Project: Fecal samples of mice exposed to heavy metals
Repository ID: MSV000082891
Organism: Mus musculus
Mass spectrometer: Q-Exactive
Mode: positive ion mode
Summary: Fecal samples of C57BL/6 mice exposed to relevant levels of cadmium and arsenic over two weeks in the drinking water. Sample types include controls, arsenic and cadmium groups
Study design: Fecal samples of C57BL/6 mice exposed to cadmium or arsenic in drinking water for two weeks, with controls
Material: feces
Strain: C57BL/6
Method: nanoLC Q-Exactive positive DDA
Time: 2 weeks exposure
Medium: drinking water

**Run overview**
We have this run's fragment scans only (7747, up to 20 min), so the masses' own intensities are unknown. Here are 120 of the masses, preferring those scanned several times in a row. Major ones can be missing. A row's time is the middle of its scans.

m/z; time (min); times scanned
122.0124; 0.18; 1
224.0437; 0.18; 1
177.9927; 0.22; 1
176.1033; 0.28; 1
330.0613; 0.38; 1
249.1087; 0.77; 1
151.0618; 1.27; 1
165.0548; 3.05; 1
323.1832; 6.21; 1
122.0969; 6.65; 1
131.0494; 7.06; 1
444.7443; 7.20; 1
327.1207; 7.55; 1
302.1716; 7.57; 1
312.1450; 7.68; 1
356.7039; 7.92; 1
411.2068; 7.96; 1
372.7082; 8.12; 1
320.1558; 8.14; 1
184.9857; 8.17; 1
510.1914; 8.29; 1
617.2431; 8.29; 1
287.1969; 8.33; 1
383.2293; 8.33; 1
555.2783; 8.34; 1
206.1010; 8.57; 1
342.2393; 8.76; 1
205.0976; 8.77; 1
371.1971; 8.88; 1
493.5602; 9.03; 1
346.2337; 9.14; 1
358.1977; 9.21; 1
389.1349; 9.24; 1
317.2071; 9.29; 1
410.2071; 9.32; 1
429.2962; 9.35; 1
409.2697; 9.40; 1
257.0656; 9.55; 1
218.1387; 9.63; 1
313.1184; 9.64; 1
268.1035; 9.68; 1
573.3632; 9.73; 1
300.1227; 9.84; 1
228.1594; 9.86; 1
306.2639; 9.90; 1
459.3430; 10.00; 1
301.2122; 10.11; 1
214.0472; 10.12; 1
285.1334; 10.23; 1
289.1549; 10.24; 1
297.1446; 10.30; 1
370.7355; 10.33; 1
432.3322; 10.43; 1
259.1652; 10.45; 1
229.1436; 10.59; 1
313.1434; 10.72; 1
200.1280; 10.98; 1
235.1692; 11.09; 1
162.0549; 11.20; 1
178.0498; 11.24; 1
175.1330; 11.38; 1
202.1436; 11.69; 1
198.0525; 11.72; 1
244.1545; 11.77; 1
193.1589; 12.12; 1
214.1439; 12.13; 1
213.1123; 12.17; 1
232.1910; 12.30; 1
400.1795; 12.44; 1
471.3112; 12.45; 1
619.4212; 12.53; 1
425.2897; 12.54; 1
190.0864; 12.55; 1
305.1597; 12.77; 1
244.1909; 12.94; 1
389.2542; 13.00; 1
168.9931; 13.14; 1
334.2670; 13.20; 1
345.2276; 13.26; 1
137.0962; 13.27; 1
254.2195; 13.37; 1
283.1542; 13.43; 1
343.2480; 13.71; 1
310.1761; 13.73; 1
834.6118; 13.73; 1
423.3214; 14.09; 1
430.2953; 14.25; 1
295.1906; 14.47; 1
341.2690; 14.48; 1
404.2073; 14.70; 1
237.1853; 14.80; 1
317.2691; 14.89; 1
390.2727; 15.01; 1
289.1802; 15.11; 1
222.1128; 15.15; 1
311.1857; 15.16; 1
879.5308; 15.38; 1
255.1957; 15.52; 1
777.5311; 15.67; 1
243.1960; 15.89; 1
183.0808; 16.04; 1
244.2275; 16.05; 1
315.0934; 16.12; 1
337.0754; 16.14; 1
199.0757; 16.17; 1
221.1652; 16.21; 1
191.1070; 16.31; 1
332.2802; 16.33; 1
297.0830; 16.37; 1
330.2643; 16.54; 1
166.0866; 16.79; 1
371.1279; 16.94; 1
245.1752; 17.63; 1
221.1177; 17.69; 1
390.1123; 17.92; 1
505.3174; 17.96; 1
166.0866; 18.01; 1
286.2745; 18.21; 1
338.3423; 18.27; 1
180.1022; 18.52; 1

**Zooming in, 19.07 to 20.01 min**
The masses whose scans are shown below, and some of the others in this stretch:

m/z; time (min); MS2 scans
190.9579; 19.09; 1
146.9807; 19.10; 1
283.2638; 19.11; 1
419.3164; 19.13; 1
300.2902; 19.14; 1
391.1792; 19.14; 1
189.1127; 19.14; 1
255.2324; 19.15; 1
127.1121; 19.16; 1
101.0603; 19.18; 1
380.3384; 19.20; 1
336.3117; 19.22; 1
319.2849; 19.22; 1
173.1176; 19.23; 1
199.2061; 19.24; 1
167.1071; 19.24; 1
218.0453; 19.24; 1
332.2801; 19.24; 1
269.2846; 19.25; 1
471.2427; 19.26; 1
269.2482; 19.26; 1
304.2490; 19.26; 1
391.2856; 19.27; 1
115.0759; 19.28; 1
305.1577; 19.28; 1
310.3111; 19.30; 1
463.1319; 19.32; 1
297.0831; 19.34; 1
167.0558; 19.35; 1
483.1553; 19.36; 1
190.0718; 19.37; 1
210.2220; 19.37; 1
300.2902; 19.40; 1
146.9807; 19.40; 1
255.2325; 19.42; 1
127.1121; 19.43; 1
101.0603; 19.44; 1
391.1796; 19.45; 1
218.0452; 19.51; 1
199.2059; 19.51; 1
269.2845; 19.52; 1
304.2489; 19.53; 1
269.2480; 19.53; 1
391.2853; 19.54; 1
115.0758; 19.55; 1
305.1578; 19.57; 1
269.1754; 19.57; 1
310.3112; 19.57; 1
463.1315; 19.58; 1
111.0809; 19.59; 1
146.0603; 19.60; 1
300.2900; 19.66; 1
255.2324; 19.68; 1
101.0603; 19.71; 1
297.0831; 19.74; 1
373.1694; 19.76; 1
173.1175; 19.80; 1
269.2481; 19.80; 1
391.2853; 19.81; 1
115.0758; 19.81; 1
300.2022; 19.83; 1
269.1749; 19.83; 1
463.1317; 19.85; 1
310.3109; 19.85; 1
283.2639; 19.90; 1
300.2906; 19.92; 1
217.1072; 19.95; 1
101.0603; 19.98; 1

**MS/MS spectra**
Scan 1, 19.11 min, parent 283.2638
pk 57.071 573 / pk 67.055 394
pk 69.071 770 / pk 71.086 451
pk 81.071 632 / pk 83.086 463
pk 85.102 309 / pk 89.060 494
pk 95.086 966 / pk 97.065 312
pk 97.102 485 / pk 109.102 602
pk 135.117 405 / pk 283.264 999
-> Ion formula C18H35O2+; adduct and structure open. (p = 1.00).
Peak formulas, by exact mass:
57.071 = C4H9+
67.055 = C5H7+
69.071 = C5H9+
71.086 = C5H11+
81.071 = C6H9+
83.086 = C6H11+
85.102 = C6H13+
95.086 = C7H11+
97.065 = C6H9O+
97.102 = C7H13+
109.102 = C8H13+
135.117 = C10H15+
283.264 = precursor

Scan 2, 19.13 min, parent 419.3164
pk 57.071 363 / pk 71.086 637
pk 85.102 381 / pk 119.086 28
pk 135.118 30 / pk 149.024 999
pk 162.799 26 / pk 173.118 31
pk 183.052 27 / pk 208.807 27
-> Level 4: C26H42O4 | [M+H]+.
Peak formulas, by exact mass:
57.071 = C4H9+
71.086 = C5H11+
85.102 = C6H13+
149.024 = C8H5O3+

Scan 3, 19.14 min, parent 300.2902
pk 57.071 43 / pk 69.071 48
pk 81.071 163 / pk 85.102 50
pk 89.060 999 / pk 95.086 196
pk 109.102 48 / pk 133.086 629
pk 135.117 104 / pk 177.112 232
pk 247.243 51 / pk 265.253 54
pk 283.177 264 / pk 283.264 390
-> Ion formula C18H38NO2+; adduct and structure open. (p = 1.00).
Peak formulas, by exact mass:
57.071 = C4H9+
69.071 = C5H9+
81.071 = C6H9+
85.102 = C6H13+
95.086 = C7H11+
109.102 = C8H13+
135.117 = C10H15+
247.243 = C18H31+ (loss of 2 H2O + NH3)
265.253 = C18H33O+ (loss of H2O + NH3)
283.264 = C18H35O2+ (loss of NH3)

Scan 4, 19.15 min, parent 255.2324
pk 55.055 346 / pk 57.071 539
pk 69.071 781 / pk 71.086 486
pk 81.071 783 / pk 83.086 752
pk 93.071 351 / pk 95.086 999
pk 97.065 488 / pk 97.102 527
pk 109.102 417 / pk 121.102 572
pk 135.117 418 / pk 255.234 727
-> Ion formula C16H31O2+; adduct and structure open. (p = 1.00).
Peak formulas, by exact mass:
55.055 = C4H7+
57.071 = C4H9+
69.071 = C5H9+
71.086 = C5H11+
81.071 = C6H9+
83.086 = C6H11+
93.071 = C7H9+
95.086 = C7H11+
97.065 = C6H9O+
97.102 = C7H13+
109.102 = C8H13+
121.102 = C9H13+
135.117 = C10H15+
255.234 = precursor

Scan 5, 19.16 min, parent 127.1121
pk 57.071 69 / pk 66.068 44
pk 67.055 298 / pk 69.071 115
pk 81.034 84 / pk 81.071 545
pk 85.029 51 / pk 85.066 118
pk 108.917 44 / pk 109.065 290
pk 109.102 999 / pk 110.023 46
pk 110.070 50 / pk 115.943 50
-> Ion C8H15O+, likely [M+H]+ of C8H14O; structure open. (p = 0.92).
Peak formulas, by exact mass:
57.071 = C4H9+ (loss of C4H6O)
67.055 = C5H7+ (loss of C3H8O)
69.071 = C5H9+ (loss of C3H6O)
81.071 = C6H9+ (loss of C2H6O)
85.066 = C5H9O+ (loss of C3H6)
109.102 = C8H13+ (loss of H2O)

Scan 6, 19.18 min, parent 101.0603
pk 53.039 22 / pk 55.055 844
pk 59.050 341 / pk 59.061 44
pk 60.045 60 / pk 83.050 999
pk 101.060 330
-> Ion formula C5H9O2+; adduct and structure open. (p = 1.00). Likely class: Lactones.
Peak formulas, by exact mass:
55.055 = C4H7+ (loss of CH2O2)
59.050 = C3H7O+ (loss of C2H2O)
83.050 = C5H7O+ (loss of H2O)
101.060 = precursor

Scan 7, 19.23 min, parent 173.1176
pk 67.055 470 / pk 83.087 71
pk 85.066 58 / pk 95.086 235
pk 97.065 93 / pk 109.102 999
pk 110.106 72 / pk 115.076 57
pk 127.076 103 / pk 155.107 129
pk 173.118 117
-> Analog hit: FA 9:2 | [M+H]+ | delta +18.0106 | +H2O. Ion formula C9H17O3+. The formula is firmer than the structure.
Peak formulas, by exact mass:
67.055 = C5H7+
83.087 = C6H11+ (loss of C3H6O3)
85.066 = C5H9O+ (loss of C4H8O2)
95.086 = C7H11+ (loss of C2H6O3)
97.065 = C6H9O+ (loss of C3H8O2)
109.102 = C8H13+ (loss of CH2O2 + H2O)
115.076 = C6H11O2+ (loss of C3H6O)
127.076 = C7H11O2+ (loss of C2H6O)
155.107 = C9H15O2+ (loss of H2O)
173.118 = precursor

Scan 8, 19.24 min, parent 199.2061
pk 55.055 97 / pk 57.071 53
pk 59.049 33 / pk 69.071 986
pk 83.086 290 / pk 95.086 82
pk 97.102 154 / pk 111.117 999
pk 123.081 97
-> Ion C13H27O+, likely [M+H]+ of C13H26O; structure open. (p = 0.96).
Peak formulas, by exact mass:
55.055 = C4H7+
57.071 = C4H9+
69.071 = C5H9+
83.086 = C6H11+
95.086 = C7H11+
97.102 = C7H13+
111.117 = C8H15+ (loss of C5H12O)

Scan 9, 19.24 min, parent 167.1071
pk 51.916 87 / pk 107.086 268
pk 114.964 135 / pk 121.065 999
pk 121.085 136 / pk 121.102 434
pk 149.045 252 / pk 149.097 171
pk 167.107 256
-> Ion formula C10H15O2+; adduct and structure open. (p = 1.00).
Peak formulas, by exact mass:
107.086 = C8H11+ (loss of C2H4O2)
121.065 = C8H9O+ (loss of C2H6O)
121.102 = C9H13+ (loss of CH2O2)
149.097 = C10H13O+ (loss of H2O)
167.107 = precursor

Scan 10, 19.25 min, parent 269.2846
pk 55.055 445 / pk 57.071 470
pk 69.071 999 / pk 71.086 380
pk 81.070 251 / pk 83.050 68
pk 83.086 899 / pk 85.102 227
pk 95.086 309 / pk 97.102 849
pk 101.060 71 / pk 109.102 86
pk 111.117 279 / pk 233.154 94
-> Ion formula C18H37O+; adduct and structure open. (p = 1.00). Likely class: Fatty Acyls.
Peak formulas, by exact mass:
55.055 = C4H7+
57.071 = C4H9+
69.071 = C5H9+
71.086 = C5H11+
81.070 = C6H9+
83.086 = C6H11+
85.102 = C6H13+
95.086 = C7H11+
97.102 = C7H13+
109.102 = C8H13+
111.117 = C8H15+

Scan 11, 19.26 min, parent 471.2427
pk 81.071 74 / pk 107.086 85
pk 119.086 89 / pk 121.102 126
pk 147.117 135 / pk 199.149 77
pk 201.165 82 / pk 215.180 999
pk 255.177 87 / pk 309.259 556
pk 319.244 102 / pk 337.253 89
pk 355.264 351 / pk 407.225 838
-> Ion formula C24H39O7S+; adduct and structure open. (p = 0.92). Likely class: Steroids and steroid derivatives.
Ranked candidates for C24H38O7S [M+H]+:
CC(CCC(=O)O)C1CCC2C3CCC4CC(OS(=O)(=O)O)CCC4(C)C3CC(=O)C12C (in silico): 13%
other: 87%
Peak formulas, by exact mass:
81.071 = C6H9+
107.086 = C8H11+
119.086 = C9H11+
121.102 = C9H13+
147.117 = C11H15+
199.149 = C15H19+
201.165 = C15H21+
215.180 = C16H23+
309.259 = C23H33+
407.225 = C23H35O4S+ (loss of CH2O2 + H2O)

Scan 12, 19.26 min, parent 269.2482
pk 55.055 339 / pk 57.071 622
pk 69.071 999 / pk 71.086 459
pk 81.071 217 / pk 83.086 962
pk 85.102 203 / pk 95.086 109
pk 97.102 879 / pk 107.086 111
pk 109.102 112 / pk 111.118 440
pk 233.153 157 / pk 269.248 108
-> Ion formula C17H33O2+; adduct and structure open. (p = 1.00).
Ranked candidates:
[(Z)-pentadec-11-enyl] acetate, CCCC=CCCCCCCCCCCOC(C)=O as [M+H]+: 9%
CCCCCCCCCCCCCC(O)COC(C)=O as [M+H-H2O]+ (in silico): 4%
other: 87%
Peak formulas, by exact mass:
55.055 = C4H7+
57.071 = C4H9+
69.071 = C5H9+
71.086 = C5H11+
81.071 = C6H9+
83.086 = C6H11+
85.102 = C6H13+
95.086 = C7H11+
97.102 = C7H13+
107.086 = C8H11+
109.102 = C8H13+
111.118 = C8H15+
269.248 = precursor

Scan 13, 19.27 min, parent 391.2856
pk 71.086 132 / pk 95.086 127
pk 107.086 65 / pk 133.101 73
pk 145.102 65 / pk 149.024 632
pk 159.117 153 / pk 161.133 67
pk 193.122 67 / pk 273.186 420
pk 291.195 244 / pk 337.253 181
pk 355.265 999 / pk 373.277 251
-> Ion formula C24H39O4+; adduct and structure open. (p = 1.00). Likely class: Steroids and steroid derivatives.
Peak formulas, by exact mass:
71.086 = C5H11+
95.086 = C7H11+
107.086 = C8H11+
133.101 = C10H13+
145.102 = C11H13+
149.024 = C8H5O3+
159.117 = C12H15+
161.133 = C12H17+
193.122 = C12H17O2+
273.186 = C18H25O2+
337.253 = C24H33O+ (loss of 3 H2O)
355.265 = C24H35O2+ (loss of 2 H2O)
373.277 = C24H37O3+ (loss of H2O)

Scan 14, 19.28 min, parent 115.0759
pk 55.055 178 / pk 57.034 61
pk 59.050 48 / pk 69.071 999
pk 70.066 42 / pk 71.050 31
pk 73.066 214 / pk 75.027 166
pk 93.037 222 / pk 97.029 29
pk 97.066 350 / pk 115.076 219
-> Ion C6H11O2+, likely [M+H]+ of C6H10O2; structure open. (p = 0.98).
Ranked candidates for C6H10O2 [M+H]+:
hex-4-enoic acid, CC=CCCC(=O)O: 7%
4-methyl-4-pentenoic acid, C=C(C)CCC(=O)O: 5%
Hexane-2,5-dione, CC(=O)CCC(C)=O: 5%
other: 83%
Peak formulas, by exact mass:
55.055 = C4H7+ (loss of C2H4O2)
57.034 = C3H5O+ (loss of C3H6O)
59.050 = C3H7O+ (loss of C3H4O)
69.071 = C5H9+ (loss of CH2O2)
73.066 = C4H9O+ (loss of C2H2O)
97.066 = C6H9O+ (loss of H2O)
115.076 = precursor

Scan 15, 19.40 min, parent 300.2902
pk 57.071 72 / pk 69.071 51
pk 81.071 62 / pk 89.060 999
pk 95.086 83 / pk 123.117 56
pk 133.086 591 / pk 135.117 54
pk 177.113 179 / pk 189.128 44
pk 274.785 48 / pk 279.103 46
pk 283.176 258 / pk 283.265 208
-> Ion formula C18H38NO2+; adduct and structure open. (p = 1.00).
Peak formulas, by exact mass:
57.071 = C4H9+
69.071 = C5H9+
81.071 = C6H9+
95.086 = C7H11+
123.117 = C9H15+
135.117 = C10H15+
283.265 = C18H35O2+ (loss of NH3)

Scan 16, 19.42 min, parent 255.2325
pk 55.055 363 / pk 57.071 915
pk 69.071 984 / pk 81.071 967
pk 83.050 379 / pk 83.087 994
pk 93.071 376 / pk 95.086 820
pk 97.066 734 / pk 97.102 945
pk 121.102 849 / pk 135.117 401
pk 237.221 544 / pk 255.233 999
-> Ion formula C16H31O2+; adduct and structure open. (p = 1.00). Likely class: Fatty Acyls.
Peak formulas, by exact mass:
55.055 = C4H7+
57.071 = C4H9+
69.071 = C5H9+
81.071 = C6H9+
83.050 = C5H7O+
83.087 = C6H11+
93.071 = C7H9+
95.086 = C7H11+
97.066 = C6H9O+
97.102 = C7H13+
121.102 = C9H13+
135.117 = C10H15+
237.221 = C16H29O+ (loss of H2O)
255.233 = precursor

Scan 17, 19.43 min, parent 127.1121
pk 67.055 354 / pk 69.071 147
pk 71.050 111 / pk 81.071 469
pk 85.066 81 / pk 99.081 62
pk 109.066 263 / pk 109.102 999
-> Ion C8H15O+, likely [M+H]+ of C8H14O; structure open. (p = 0.93).
Peak formulas, by exact mass:
67.055 = C5H7+ (loss of C3H8O)
69.071 = C5H9+ (loss of C3H6O)
71.050 = C4H7O+ (loss of C4H8)
81.071 = C6H9+ (loss of C2H6O)
85.066 = C5H9O+ (loss of C3H6)
99.081 = C6H11O+ (loss of C2H4)
109.102 = C8H13+ (loss of H2O)

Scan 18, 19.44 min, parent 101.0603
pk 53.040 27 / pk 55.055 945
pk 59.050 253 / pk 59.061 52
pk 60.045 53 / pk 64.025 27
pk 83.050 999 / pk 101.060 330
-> Ion formula C5H9O2+; adduct and structure open. (p = 1.00). Likely class: Lactones.
Peak formulas, by exact mass:
55.055 = C4H7+ (loss of CH2O2)
59.050 = C3H7O+ (loss of C2H2O)
83.050 = C5H7O+ (loss of H2O)
101.060 = precursor

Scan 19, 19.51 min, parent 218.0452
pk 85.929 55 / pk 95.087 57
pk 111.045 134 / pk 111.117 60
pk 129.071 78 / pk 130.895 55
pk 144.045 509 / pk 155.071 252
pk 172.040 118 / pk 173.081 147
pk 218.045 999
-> Tentative composition C11H8NO4+.

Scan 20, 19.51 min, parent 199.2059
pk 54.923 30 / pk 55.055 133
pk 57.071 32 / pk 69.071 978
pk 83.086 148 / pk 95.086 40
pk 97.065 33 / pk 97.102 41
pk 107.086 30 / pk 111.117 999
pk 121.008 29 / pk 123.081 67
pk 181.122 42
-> Ion C13H27O+, likely [M+H]+ of C13H26O; structure open. (p = 0.95).
Peak formulas, by exact mass:
55.055 = C4H7+
69.071 = C5H9+
83.086 = C6H11+
95.086 = C7H11+
97.102 = C7H13+
111.117 = C8H15+ (loss of C5H12O)

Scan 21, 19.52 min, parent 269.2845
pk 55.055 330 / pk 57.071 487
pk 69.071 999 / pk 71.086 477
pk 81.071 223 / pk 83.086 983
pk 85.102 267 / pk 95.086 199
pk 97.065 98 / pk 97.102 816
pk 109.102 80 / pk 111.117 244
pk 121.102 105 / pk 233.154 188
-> Ion formula C18H37O+; adduct and structure open. (p = 1.00). Likely class: Fatty Acyls.
Peak formulas, by exact mass:
55.055 = C4H7+
57.071 = C4H9+
69.071 = C5H9+
71.086 = C5H11+
81.071 = C6H9+
83.086 = C6H11+
85.102 = C6H13+
95.086 = C7H11+
97.102 = C7H13+
109.102 = C8H13+
111.117 = C8H15+

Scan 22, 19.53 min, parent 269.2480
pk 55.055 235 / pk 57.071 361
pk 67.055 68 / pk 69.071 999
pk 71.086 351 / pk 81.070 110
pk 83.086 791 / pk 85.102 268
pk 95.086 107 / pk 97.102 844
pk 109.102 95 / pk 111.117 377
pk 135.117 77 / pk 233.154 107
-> Ion formula C17H33O2+; adduct and structure open. (p = 1.00).
Ranked candidates:
[(Z)-pentadec-11-enyl] acetate, CCCC=CCCCCCCCCCCOC(C)=O as [M+H]+: 9%
CCCCCCCCCCCCCC(O)COC(C)=O as [M+H-H2O]+ (in silico): 4%
other: 87%
Peak formulas, by exact mass:
55.055 = C4H7+
57.071 = C4H9+
67.055 = C5H7+
69.071 = C5H9+
71.086 = C5H11+
81.070 = C6H9+
83.086 = C6H11+
85.102 = C6H13+
95.086 = C7H11+
97.102 = C7H13+
109.102 = C8H13+
111.117 = C8H15+
135.117 = C10H15+

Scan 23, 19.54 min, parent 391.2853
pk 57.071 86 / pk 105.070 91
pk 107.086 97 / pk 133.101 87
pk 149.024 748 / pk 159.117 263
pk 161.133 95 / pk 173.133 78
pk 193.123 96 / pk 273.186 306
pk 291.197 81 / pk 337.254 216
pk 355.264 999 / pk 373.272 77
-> Ion formula C24H39O4+; adduct and structure open. (p = 1.00). Likely class: Steroids and steroid derivatives.
Peak formulas, by exact mass:
57.071 = C4H9+
105.070 = C8H9+
107.086 = C8H11+
133.101 = C10H13+
149.024 = C8H5O3+
159.117 = C12H15+
161.133 = C12H17+
173.133 = C13H17+
193.123 = C12H17O2+
273.186 = C18H25O2+
291.197 = C18H27O3+
337.254 = C24H33O+ (loss of 3 H2O)
355.264 = C24H35O2+ (loss of 2 H2O)

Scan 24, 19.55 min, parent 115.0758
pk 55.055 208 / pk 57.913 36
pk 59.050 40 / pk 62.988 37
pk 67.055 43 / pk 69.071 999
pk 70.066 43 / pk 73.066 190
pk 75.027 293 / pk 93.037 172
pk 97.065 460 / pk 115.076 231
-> Ion C6H11O2+, likely [M+H]+ of C6H10O2; structure open. (p = 0.98).
Ranked candidates for C6H10O2 [M+H]+:
hex-4-enoic acid, CC=CCCC(=O)O: 7%
4-methyl-4-pentenoic acid, C=C(C)CCC(=O)O: 5%
Hexane-2,5-dione, CC(=O)CCC(C)=O: 5%
other: 83%
Peak formulas, by exact mass:
55.055 = C4H7+ (loss of C2H4O2)
59.050 = C3H7O+ (loss of C3H4O)
67.055 = C5H7+ (loss of CH4O2)
69.071 = C5H9+ (loss of CH2O2)
73.066 = C4H9O+ (loss of C2H2O)
97.065 = C6H9O+ (loss of H2O)
115.076 = precursor

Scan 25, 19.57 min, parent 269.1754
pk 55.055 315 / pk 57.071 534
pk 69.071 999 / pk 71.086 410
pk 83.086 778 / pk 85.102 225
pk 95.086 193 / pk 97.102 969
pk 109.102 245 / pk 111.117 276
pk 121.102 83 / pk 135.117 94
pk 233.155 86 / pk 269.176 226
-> Ion formula C15H25O4+; adduct and structure open. (p = 0.99).
Peak formulas, by exact mass:
55.055 = C4H7+
57.071 = C4H9+
69.071 = C5H9+
71.086 = C5H11+
83.086 = C6H11+
85.102 = C6H13+
95.086 = C7H11+
97.102 = C7H13+
109.102 = C8H13+
111.117 = C8H15+
121.102 = C9H13+
135.117 = C10H15+
233.155 = C15H21O2+ (loss of 2 H2O)
269.176 = precursor

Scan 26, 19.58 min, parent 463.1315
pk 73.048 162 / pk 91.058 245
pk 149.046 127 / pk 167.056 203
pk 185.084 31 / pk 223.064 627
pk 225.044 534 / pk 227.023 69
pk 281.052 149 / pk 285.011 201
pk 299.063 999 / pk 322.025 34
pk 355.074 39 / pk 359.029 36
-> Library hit: CC1CN(c2ccc(OC(F)(F)F)cc2)CC(C)N1S(=O)(=O)c1cccc2c1CC(C(=O)O)C2; C23H25F3N2O5S; [M+H-2H2O]+.
Peak formulas, by exact mass:
91.058 = C4H11S+
281.052 = C16H7F2N2O+
299.063 = C16H9F2N2O2+

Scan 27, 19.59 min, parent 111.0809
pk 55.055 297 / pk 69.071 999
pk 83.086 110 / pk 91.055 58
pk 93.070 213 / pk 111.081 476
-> Ion formula C7H11O+; adduct and structure open. (p = 1.00).
Peak formulas, by exact mass:
55.055 = C4H7+ (loss of C3H4O)
69.071 = C5H9+ (loss of C2H2O)
83.086 = C6H11+ (loss of CO)
93.070 = C7H9+ (loss of H2O)
111.081 = precursor

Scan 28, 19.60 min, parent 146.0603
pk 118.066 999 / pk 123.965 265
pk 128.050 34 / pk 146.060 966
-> Ion formula C9H8NO+; adduct and structure open. (p = 1.00).
Peak formulas, by exact mass:
118.066 = C8H8N+ (loss of CO)
146.060 = precursor

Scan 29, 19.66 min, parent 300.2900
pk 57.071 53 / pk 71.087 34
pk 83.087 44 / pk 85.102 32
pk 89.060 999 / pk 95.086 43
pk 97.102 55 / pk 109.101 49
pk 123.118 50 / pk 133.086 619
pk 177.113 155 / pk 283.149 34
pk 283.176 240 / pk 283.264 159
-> Ion formula C18H38NO2+; adduct and structure open. (p = 1.00).
Peak formulas, by exact mass:
57.071 = C4H9+
83.087 = C6H11+
95.086 = C7H11+
97.102 = C7H13+
109.101 = C8H13+
123.118 = C9H15+
283.264 = C18H35O2+ (loss of NH3)

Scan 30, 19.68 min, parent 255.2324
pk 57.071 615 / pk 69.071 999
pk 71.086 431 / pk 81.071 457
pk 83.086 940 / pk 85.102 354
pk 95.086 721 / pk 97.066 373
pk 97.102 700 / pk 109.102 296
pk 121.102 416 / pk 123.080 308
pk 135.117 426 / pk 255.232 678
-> Ion formula C16H31O2+; adduct and structure open. (p = 1.00).
Peak formulas, by exact mass:
57.071 = C4H9+
69.071 = C5H9+
71.086 = C5H11+
81.071 = C6H9+
83.086 = C6H11+
85.102 = C6H13+
95.086 = C7H11+
97.066 = C6H9O+
97.102 = C7H13+
109.102 = C8H13+
121.102 = C9H13+
123.080 = C8H11O+
135.117 = C10H15+
255.232 = precursor

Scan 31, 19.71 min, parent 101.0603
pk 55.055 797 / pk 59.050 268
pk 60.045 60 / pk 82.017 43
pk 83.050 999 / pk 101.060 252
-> Ion C5H9O2+, likely [M+H]+ of C5H8O2; structure open. (p = 1.00). Likely class: Lactones.
Ranked candidates for C5H8O2 [M+H]+:
Gamma-Valerolactone, CC1CCC(=O)O1: 27%
4-ethyloxetan-2-one, CCC1CC(=O)O1: 4%
5-valerolactone, O=C1CCCCO1: 4%
pent-2-enoic acid, CCC=CC(=O)O: 4%
other: 61%
Peak formulas, by exact mass:
55.055 = C4H7+ (loss of CH2O2)
59.050 = C3H7O+ (loss of C2H2O)
83.050 = C5H7O+ (loss of H2O)
101.060 = precursor

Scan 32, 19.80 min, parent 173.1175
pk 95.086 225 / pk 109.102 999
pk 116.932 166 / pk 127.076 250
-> Ion C9H17O3+, likely [M+H]+ of C9H16O3; structure open. (p = 0.93).
Ranked candidates for C9H16O3 [M+H]+:
Hexacyclonate, O=C(O)CC1(CO)CCCCC1: 41%
5-hydroxy-3,4,4-trimethylhex-2-enoic acid, CC(=CC(=O)O)C(C)(C)C(C)O: 3%
other: 56%
Peak formulas, by exact mass:
95.086 = C7H11+ (loss of C2H6O3)
109.102 = C8H13+ (loss of CH2O2 + H2O)
127.076 = C7H11O2+ (loss of C2H6O)

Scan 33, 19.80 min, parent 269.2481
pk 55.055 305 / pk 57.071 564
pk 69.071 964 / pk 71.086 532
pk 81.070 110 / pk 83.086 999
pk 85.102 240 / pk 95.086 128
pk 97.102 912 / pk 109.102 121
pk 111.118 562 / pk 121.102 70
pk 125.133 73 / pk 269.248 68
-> Ion formula C17H33O2+; adduct and structure open. (p = 1.00).
Ranked candidates:
[(Z)-pentadec-11-enyl] acetate, CCCC=CCCCCCCCCCCOC(C)=O as [M+H]+: 9%
CCCCCCCCCCCCCC(O)COC(C)=O as [M+H-H2O]+ (in silico): 4%
other: 87%
Peak formulas, by exact mass:
55.055 = C4H7+
57.071 = C4H9+
69.071 = C5H9+
71.086 = C5H11+
81.070 = C6H9+
83.086 = C6H11+
85.102 = C6H13+
95.086 = C7H11+
97.102 = C7H13+
109.102 = C8H13+
111.118 = C8H15+
121.102 = C9H13+
125.133 = C9H17+
269.248 = precursor

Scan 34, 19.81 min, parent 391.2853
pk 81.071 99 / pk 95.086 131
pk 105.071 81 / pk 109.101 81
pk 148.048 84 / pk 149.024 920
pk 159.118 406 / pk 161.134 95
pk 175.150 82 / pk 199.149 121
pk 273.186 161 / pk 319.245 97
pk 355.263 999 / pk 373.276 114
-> Ion formula C24H39O4+; adduct and structure open. (p = 0.99). Likely class: Steroids and steroid derivatives.
Peak formulas, by exact mass:
81.071 = C6H9+
95.086 = C7H11+
105.071 = C8H9+
109.101 = C8H13+
149.024 = C8H5O3+
159.118 = C12H15+
161.134 = C12H17+
199.149 = C15H19+
273.186 = C18H25O2+
319.245 = C24H31+
355.263 = C24H35O2+ (loss of 2 H2O)
373.276 = C24H37O3+ (loss of H2O)

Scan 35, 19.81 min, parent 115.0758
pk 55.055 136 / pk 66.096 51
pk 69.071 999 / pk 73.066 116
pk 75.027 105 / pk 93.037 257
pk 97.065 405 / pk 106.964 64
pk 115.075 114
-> Ion C6H11O2+, likely [M+H]+ of C6H10O2; structure open. (p = 0.97).
Ranked candidates for C6H10O2 [M+H]+:
hex-4-enoic acid, CC=CCCC(=O)O: 7%
4-methyl-4-pentenoic acid, C=C(C)CCC(=O)O: 5%
Hexane-2,5-dione, CC(=O)CCC(C)=O: 5%
other: 83%
Peak formulas, by exact mass:
55.055 = C4H7+ (loss of C2H4O2)
69.071 = C5H9+ (loss of CH2O2)
73.066 = C4H9O+ (loss of C2H2O)
97.065 = C6H9O+ (loss of H2O)
115.075 = precursor

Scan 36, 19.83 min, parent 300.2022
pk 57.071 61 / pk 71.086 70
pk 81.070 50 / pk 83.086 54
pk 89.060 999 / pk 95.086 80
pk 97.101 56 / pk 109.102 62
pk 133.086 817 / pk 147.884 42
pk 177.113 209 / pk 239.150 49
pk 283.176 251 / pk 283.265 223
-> C12H26O7, seen as [M+NH4]+; assigned to Hexaethylene glycol, OCCOCCOCCOCCOCCOCCO. (p = 0.90). Likely class: Organooxygen compounds.
Ranked candidates for C12H26O7 [M+NH4]+:
Hexaethylene glycol, OCCOCCOCCOCCOCCOCCO: 90%
other: 10%
Peak formulas, by exact mass:
57.071 = C4H9+
71.086 = C5H11+
81.070 = C6H9+
83.086 = C6H11+
89.060 = C4H9O2+ from *CCOCCO
95.086 = C7H11+
97.101 = C7H13+
109.102 = C8H13+
133.086 = C6H13O3+ from *CCOCCOCCO
239.150 = C10H23O6+ from *OCCOCCOCCOCCOCCO
283.176 = C12H27O7+ (loss of NH3)

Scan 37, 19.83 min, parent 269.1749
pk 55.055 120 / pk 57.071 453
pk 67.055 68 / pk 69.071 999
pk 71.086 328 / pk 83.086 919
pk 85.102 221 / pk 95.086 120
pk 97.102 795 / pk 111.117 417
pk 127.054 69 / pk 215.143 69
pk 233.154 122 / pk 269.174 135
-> Ion formula C15H25O4+; adduct and structure open. (p = 0.99).
Peak formulas, by exact mass:
55.055 = C4H7+
57.071 = C4H9+
67.055 = C5H7+
69.071 = C5H9+
71.086 = C5H11+
83.086 = C6H11+
85.102 = C6H13+
95.086 = C7H11+
97.102 = C7H13+
111.117 = C8H15+
127.054 = C10H7+
233.154 = C15H21O2+ (loss of 2 H2O)
269.174 = precursor

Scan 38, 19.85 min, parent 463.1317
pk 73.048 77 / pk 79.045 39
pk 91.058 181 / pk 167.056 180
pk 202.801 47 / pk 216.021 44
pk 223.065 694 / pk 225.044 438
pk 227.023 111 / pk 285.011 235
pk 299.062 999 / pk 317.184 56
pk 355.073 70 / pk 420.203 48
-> Likely siloxane background ion. (p = 0.92)

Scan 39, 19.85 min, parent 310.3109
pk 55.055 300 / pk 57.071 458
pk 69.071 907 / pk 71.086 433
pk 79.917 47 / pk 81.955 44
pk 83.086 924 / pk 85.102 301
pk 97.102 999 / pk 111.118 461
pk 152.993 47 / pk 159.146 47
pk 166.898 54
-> Ion formula C20H40NO+; adduct and structure open. (p = 1.00).
Peak formulas, by exact mass:
55.055 = C4H7+
57.071 = C4H9+
69.071 = C5H9+
71.086 = C5H11+
83.086 = C6H11+
85.102 = C6H13+
97.102 = C7H13+
111.118 = C8H15+

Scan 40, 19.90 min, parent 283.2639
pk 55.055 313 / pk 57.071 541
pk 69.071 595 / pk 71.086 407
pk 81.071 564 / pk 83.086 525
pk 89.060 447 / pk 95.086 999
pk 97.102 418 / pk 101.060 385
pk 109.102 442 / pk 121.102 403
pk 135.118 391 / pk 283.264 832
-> Ion formula C18H35O2+; adduct and structure open. (p = 1.00).
Peak formulas, by exact mass:
55.055 = C4H7+
57.071 = C4H9+
69.071 = C5H9+
71.086 = C5H11+
81.071 = C6H9+
83.086 = C6H11+
95.086 = C7H11+
97.102 = C7H13+
101.060 = C5H9O2+
109.102 = C8H13+
121.102 = C9H13+
135.118 = C10H15+
283.264 = precursor

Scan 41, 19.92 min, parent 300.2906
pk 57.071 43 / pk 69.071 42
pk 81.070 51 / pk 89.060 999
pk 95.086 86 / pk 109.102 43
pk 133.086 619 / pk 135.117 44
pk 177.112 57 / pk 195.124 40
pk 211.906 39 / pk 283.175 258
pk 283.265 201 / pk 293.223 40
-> Ion formula C18H38NO2+; adduct and structure open. (p = 1.00).
Peak formulas, by exact mass:
57.071 = C4H9+
69.071 = C5H9+
81.070 = C6H9+
95.086 = C7H11+
109.102 = C8H13+
135.117 = C10H15+
283.265 = C18H35O2+ (loss of NH3)

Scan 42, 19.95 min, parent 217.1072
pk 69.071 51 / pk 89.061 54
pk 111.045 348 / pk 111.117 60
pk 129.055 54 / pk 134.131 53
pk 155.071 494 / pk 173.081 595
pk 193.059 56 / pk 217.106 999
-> Tentative formulas, best first: C10H17O5+ 0.89. The first would be C10H16O5 as [M+H]+. Under C10H17O5+: assigned ions: 173.081 C8H13O4+, 155.071 C8H11O3+, 129.055 C6H9O3+, 111.117 C8H15+, 111.045 C6H7O2+, 89.061 C4H9O2+, 69.071 C5H9+.

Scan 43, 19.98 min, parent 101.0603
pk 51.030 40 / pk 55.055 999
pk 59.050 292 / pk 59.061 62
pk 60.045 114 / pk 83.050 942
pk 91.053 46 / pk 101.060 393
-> Ion formula C5H9O2+; adduct and structure open. (p = 1.00). Likely class: Lactones.
Peak formulas, by exact mass:
55.055 = C4H7+ (loss of CH2O2)
59.050 = C3H7O+ (loss of C2H2O)
83.050 = C5H7O+ (loss of H2O)
101.060 = precursor

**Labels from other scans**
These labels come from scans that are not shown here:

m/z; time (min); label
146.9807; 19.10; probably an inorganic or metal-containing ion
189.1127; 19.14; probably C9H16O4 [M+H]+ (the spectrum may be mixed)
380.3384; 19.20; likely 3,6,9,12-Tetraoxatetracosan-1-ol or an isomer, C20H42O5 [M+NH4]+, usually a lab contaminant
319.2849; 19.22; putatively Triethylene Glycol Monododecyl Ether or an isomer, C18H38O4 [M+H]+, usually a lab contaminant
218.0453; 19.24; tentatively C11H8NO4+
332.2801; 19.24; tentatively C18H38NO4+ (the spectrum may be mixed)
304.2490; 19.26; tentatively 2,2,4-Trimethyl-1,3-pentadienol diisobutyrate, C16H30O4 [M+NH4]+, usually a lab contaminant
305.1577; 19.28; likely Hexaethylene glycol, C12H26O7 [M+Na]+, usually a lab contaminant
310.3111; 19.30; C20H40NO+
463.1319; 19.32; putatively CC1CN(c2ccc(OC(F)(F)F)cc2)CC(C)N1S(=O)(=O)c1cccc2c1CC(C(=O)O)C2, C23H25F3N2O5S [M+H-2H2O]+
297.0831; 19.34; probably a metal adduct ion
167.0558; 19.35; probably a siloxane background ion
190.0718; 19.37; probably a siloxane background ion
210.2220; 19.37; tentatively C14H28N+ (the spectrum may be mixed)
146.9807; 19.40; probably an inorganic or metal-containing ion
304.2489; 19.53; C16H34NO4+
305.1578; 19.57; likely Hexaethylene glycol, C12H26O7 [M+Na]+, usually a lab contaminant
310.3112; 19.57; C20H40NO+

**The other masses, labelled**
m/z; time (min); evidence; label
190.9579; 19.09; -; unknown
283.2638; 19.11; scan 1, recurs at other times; C18H35O2+ (perhaps background, or a peak's tail)
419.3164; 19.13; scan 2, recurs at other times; probably C26H42O4 [M+H]+ (perhaps background, or a peak's tail)
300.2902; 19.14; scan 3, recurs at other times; C18H38NO2+ (perhaps background, or a peak's tail)
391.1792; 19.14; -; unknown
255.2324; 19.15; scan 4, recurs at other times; C16H31O2+ (perhaps background, or a peak's tail)
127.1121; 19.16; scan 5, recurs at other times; probably C8H14O [M+H]+ (perhaps background, or a peak's tail)
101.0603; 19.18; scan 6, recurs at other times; C5H9O2+ (perhaps background, or a peak's tail)
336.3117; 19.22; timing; probably [M+NH4]+ of the molecule that gives 319.2849 (putatively Triethylene Glycol Monododecyl Ether or an isomer), usually a lab contaminant
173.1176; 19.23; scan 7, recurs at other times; C9H17O3+ (perhaps background, or a peak's tail)
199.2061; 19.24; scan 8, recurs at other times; probably C13H26O [M+H]+ (perhaps background, or a peak's tail)
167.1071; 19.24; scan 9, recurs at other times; C10H15O2+ (perhaps background, or a peak's tail)
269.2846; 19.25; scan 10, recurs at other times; C18H37O+ (perhaps background, or a peak's tail)
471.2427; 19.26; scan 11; C24H39O7S+
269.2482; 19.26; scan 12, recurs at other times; C17H33O2+ (perhaps background, or a peak's tail)
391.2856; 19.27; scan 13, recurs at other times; C24H39O4+ (perhaps background, or a peak's tail)
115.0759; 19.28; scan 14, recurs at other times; probably C6H10O2 [M+H]+ (perhaps background, or a peak's tail)
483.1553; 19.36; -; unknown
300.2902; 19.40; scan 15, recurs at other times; C18H38NO2+ (perhaps background, or a peak's tail)
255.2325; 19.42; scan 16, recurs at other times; C16H31O2+ (perhaps background, or a peak's tail)
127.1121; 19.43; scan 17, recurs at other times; probably C8H14O [M+H]+ (perhaps background, or a peak's tail)
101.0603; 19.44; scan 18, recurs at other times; C5H9O2+ (perhaps background, or a peak's tail)
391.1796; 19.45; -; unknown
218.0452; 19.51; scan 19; tentatively C11H8NO4+
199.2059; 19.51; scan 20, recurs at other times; probably C13H26O [M+H]+ (perhaps background, or a peak's tail)
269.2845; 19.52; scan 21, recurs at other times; C18H37O+ (perhaps background, or a peak's tail)
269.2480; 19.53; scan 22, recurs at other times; C17H33O2+ (perhaps background, or a peak's tail)
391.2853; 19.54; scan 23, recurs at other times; C24H39O4+ (perhaps background, or a peak's tail)
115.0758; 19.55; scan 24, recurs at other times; probably C6H10O2 [M+H]+ (perhaps background, or a peak's tail)
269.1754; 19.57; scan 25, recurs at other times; C15H25O4+ (perhaps background, or a peak's tail)
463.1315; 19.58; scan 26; putatively CC1CN(c2ccc(OC(F)(F)F)cc2)CC(C)N1S(=O)(=O)c1cccc2c1CC(C(=O)O)C2, C23H25F3N2O5S [M+H-2H2O]+
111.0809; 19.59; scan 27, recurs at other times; C7H11O+ (perhaps background, or a peak's tail)
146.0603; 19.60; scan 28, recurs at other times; C9H8NO+ (perhaps background, or a peak's tail)
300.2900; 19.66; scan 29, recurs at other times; C18H38NO2+ (perhaps background, or a peak's tail)
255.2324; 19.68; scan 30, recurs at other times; C16H31O2+ (perhaps background, or a peak's tail)
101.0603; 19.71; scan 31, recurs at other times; probably C5H8O2 [M+H]+ (perhaps background, or a peak's tail)
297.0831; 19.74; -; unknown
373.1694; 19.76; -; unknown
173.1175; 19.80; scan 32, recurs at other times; probably C9H16O3 [M+H]+ (perhaps background, or a peak's tail)
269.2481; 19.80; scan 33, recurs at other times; C17H33O2+ (perhaps background, or a peak's tail)
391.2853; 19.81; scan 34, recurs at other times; C24H39O4+ (perhaps background, or a peak's tail)
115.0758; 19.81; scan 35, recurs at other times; probably C6H10O2 [M+H]+ (perhaps background, or a peak's tail)
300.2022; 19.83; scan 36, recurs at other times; Hexaethylene glycol, C12H26O7 [M+NH4]+, usually a lab contaminant (perhaps background, or a peak's tail)
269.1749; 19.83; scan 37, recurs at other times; C15H25O4+ (perhaps background, or a peak's tail)
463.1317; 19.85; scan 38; probably a siloxane background ion
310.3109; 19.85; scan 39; C20H40NO+
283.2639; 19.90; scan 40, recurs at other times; C18H35O2+ (perhaps background, or a peak's tail)
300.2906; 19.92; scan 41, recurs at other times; C18H38NO2+ (perhaps background, or a peak's tail)
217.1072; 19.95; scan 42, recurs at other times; unknown (perhaps background, or a peak's tail)
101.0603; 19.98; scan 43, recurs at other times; C5H9O2+ (perhaps background, or a peak's tail)

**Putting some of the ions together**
- At 19.22 min, 2 masses probably come from one molecule, putatively Triethylene Glycol Monododecyl Ether or an isomer (C18H38O4), usually a lab contaminant: 319.2849 [M+H]+ and 336.3117 [M+NH4]+.